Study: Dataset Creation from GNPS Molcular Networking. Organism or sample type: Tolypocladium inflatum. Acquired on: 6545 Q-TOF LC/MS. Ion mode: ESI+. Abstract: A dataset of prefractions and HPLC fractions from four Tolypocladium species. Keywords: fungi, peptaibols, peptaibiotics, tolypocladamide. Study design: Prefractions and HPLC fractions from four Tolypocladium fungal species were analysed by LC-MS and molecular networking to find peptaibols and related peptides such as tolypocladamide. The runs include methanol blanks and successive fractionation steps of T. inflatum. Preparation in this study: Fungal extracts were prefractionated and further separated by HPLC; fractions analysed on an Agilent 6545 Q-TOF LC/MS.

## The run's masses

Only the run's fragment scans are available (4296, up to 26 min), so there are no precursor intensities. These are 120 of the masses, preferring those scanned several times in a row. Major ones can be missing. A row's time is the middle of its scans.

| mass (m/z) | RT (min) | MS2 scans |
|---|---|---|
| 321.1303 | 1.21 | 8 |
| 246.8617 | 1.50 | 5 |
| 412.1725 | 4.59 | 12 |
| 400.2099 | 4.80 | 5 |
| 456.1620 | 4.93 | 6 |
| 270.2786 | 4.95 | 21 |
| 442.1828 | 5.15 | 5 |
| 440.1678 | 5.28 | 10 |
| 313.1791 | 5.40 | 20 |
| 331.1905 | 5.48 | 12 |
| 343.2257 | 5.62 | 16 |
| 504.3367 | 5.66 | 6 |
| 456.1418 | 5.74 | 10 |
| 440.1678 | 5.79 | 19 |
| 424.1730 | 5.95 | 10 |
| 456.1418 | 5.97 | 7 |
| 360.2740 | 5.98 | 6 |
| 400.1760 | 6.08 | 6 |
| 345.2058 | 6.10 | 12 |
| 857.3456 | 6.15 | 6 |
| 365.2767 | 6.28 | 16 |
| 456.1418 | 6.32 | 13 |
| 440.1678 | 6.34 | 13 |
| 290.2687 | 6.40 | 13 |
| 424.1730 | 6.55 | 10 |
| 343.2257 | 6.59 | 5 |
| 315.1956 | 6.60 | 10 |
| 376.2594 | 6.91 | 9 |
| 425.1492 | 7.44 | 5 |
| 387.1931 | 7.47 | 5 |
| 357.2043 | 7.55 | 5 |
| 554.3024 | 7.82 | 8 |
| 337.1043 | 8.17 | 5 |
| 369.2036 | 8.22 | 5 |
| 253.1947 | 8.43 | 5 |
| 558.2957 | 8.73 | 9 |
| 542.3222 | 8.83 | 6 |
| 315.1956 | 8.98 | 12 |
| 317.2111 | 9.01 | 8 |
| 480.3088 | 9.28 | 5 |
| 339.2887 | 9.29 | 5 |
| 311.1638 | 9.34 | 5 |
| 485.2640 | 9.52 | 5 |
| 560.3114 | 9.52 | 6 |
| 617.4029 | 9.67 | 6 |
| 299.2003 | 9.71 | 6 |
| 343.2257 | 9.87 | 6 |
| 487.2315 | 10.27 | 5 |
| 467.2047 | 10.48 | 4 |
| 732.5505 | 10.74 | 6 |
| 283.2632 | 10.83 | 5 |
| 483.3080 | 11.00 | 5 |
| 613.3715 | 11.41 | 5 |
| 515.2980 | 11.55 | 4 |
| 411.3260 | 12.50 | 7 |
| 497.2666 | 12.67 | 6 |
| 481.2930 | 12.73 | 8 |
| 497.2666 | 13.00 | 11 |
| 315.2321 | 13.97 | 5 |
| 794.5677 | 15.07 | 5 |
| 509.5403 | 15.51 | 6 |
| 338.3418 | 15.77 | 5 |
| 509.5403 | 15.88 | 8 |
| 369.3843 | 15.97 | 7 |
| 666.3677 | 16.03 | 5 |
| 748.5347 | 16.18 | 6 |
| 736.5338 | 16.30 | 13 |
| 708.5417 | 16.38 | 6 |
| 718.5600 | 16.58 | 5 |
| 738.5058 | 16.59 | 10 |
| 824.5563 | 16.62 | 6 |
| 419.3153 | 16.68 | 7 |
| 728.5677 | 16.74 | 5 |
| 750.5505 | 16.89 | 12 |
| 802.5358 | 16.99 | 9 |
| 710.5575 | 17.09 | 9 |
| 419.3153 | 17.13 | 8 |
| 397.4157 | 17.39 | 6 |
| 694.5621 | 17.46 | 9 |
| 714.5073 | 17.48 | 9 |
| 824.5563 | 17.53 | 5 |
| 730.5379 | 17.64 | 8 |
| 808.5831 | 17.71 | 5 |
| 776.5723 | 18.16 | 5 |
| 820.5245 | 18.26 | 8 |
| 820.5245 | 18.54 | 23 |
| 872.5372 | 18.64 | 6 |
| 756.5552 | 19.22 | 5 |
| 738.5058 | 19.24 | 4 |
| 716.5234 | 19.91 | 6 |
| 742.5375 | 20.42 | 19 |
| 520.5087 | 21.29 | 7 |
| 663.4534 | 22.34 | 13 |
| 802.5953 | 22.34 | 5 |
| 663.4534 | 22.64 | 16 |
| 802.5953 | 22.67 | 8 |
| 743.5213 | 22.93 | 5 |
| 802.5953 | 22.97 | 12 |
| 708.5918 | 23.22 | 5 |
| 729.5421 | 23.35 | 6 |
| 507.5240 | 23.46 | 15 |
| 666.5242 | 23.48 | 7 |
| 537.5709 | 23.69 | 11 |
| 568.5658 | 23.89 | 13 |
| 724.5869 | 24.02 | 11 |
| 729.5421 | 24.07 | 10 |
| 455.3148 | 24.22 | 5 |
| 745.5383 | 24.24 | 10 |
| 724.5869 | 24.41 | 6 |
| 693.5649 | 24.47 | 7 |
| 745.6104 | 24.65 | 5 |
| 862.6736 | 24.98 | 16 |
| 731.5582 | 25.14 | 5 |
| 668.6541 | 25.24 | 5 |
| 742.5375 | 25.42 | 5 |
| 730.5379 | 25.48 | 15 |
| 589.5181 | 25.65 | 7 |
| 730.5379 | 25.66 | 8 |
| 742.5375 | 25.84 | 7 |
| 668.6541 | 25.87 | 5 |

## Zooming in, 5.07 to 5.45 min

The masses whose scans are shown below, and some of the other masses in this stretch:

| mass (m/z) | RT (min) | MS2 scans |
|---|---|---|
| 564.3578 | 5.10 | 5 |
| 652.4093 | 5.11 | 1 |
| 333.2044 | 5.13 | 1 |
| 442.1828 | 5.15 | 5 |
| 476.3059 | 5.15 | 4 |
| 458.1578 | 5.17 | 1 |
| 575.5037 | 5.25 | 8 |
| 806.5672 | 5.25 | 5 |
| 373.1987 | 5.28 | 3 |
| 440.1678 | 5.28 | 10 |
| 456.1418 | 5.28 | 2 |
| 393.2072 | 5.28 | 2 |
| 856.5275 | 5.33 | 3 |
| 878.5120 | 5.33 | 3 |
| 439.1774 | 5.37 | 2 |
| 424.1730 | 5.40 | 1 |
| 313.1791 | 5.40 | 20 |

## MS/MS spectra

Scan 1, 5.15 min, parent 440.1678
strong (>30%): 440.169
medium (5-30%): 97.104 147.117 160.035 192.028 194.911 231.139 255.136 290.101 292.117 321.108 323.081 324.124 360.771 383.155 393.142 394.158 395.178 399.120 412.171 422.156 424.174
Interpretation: Mass differences fit H2O to 422.156. Fragments with one fitting formula: 147.117 C11H15+.

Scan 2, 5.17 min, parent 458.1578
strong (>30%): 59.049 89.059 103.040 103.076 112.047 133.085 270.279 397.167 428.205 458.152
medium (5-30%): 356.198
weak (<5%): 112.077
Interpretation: Fragments with one fitting formula: 103.076 C5H11O2+, 59.049 C3H7O+.

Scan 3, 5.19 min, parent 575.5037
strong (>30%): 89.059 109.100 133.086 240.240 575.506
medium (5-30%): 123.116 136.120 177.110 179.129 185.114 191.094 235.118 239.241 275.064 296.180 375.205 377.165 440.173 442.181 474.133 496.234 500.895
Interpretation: Tentative composition C37H67O4+.

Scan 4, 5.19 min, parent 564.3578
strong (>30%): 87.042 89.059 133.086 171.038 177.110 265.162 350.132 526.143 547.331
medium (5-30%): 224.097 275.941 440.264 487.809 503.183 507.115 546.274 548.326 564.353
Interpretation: Tentative composition C24H54NO13+.

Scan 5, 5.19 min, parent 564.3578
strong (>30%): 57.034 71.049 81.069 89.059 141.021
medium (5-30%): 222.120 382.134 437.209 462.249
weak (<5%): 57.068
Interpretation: Tentative composition C24H54NO13+. A better scan would help confirm this.
Annotated peaks: 89.059 = C4H9O2+ | 81.069 = C6H9+ | 71.049 = C4H7O+ | 57.034 = C3H5O+

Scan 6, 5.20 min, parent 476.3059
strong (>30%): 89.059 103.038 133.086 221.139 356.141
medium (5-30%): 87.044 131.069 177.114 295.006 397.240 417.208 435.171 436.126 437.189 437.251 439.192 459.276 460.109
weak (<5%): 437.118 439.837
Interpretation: [M+NH4]+ of C20H42O11, probably decaethylene glycol, OCCOCCOCCOCCOCCOCCOCCOCCOCCOCCO.
Annotated peaks: 221.139 = C10H21O5+ | 133.086 = C6H13O3+ | 131.069 = C6H11O3+ | 103.038 = C4H7O3+ | 89.059 = C4H9O2+ | 87.044 = C4H7O2+
Candidates for C20H42O11 [M+NH4]+, with the chance of each: decaethylene glycol, OCCOCCOCCOCCOCCOCCOCCOCCOCCOCCO, p=82% | something else, p=18%

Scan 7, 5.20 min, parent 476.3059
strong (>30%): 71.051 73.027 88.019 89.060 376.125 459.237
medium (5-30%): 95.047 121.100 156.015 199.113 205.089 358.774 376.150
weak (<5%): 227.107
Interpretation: Tentative composition C20H46NO11+. A better scan would help confirm this.

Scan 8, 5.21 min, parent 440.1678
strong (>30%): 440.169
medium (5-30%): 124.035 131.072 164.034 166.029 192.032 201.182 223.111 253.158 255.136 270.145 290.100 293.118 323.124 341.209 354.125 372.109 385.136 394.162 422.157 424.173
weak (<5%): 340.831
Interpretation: Tentative formulas, best first: C20H30N3O4S2+ 0.44. Mass differences fit H2O to 422.157, CH2O2 to 394.162.

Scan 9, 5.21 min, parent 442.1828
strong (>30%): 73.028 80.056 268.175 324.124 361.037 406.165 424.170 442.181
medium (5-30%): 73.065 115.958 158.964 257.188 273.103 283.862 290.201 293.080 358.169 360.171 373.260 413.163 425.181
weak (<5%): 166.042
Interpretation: Fragments with one fitting formula: 73.065 C4H9O+, 73.028 C3H5O2+.

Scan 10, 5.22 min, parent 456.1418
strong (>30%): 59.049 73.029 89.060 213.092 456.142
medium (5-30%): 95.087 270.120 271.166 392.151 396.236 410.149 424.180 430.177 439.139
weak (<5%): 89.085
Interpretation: Fragments with one fitting formula: 89.060 C4H9O2+, 59.049 C3H7O+. Commonly read as 89.060 (polyethylene glycol unit), though other structures fit.

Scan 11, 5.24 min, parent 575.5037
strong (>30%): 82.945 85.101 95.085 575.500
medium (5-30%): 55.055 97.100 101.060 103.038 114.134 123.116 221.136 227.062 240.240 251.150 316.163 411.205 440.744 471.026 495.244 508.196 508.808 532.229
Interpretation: Tentative composition C37H67O4+.

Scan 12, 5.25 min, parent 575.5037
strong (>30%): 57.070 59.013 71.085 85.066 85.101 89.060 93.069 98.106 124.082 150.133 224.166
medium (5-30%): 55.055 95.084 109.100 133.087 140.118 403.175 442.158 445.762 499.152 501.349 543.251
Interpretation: Tentative composition C37H67O4+. Likely class: Glycerolipids.
Annotated peaks: 85.101 = C6H13+ | 85.066 = C5H9O+ | 71.085 = C5H11+ | 59.013 = C2H3O2+ | 57.070 = C4H9+ | 55.055 = C4H7+

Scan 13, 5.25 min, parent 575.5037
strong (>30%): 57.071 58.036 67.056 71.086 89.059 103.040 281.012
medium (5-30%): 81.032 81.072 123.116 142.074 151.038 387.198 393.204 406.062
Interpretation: Tentative composition C37H67O4+.

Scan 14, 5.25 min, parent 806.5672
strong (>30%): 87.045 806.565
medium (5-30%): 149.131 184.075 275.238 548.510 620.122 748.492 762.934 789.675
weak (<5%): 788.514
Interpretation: Tentative composition C44H82NNaO8P+. A better scan would help confirm this.

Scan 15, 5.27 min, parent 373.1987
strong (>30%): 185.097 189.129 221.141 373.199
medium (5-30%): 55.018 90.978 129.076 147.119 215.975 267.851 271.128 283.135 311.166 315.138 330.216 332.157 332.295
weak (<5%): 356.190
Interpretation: Tentative composition C20H30NaO5+. A better scan would help confirm this.

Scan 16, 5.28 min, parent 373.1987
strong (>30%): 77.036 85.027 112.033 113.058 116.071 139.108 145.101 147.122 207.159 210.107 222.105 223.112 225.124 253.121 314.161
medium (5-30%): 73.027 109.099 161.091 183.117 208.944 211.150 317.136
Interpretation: Tentative composition C20H30NaO5+.

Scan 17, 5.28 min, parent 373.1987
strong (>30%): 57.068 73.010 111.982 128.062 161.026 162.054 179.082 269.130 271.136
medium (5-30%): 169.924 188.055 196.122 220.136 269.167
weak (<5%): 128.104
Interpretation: Tentative composition C20H30NaO5+. Some main peaks are unassigned, so the spectrum may be mixed.

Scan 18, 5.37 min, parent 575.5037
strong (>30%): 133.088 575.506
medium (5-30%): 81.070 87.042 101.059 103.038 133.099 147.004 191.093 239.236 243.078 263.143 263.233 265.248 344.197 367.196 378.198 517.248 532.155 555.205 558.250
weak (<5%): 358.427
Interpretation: The ion is C37H67O4+. A better scan would help confirm this.

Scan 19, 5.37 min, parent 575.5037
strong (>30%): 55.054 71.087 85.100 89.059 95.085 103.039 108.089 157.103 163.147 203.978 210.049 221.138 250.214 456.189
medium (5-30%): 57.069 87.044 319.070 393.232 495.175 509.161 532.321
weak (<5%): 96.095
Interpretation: Tentative composition C37H67O4+.

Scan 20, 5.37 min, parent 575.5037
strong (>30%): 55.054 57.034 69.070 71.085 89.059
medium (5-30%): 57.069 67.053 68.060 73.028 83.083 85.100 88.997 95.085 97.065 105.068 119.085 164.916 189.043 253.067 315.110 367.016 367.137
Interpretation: The ion is C37H67O4+. Likely class: Glycerolipids.
Annotated peaks: 119.085 = C9H11+ | 97.065 = C6H9O+ | 95.085 = C7H11+ | 73.028 = C3H5O2+ | 71.085 = C5H11+ | 69.070 = C5H9+ | 57.069 = C4H9+ | 57.034 = C3H5O+ | 55.054 = C4H7+

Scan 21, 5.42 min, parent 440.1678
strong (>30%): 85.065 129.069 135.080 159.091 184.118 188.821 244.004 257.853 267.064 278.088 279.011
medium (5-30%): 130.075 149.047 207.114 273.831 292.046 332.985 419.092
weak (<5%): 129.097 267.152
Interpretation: Fragments with one fitting formula: 159.091 C10H11N2+, 135.080 C9H11O+, 129.069 C10H9+. Commonly read as 159.091 (tryptophan immonium), though other structures fit.

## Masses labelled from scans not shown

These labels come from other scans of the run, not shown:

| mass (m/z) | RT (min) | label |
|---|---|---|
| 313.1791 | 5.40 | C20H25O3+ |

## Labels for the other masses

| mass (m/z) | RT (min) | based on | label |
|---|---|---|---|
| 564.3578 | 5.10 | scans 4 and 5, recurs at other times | tentatively C24H54NO13+ (perhaps background, or a peak's tail) |
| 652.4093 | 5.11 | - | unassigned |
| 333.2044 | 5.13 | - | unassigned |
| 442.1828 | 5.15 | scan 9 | unassigned |
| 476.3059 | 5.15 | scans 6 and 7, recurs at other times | likely decaethylene glycol, C20H42O11 [M+NH4]+, usually a lab contaminant (perhaps background, or a peak's tail) |
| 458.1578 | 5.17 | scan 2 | unassigned |
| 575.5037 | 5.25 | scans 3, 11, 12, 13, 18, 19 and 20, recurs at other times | tentatively C37H67O4+ (perhaps background, or a peak's tail) |
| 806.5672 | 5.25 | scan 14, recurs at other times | tentatively C44H82NNaO8P+ (perhaps background, or a peak's tail) |
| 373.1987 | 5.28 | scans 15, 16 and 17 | tentatively C20H30NaO5+ |
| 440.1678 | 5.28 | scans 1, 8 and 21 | unassigned |
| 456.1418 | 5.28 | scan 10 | unassigned |
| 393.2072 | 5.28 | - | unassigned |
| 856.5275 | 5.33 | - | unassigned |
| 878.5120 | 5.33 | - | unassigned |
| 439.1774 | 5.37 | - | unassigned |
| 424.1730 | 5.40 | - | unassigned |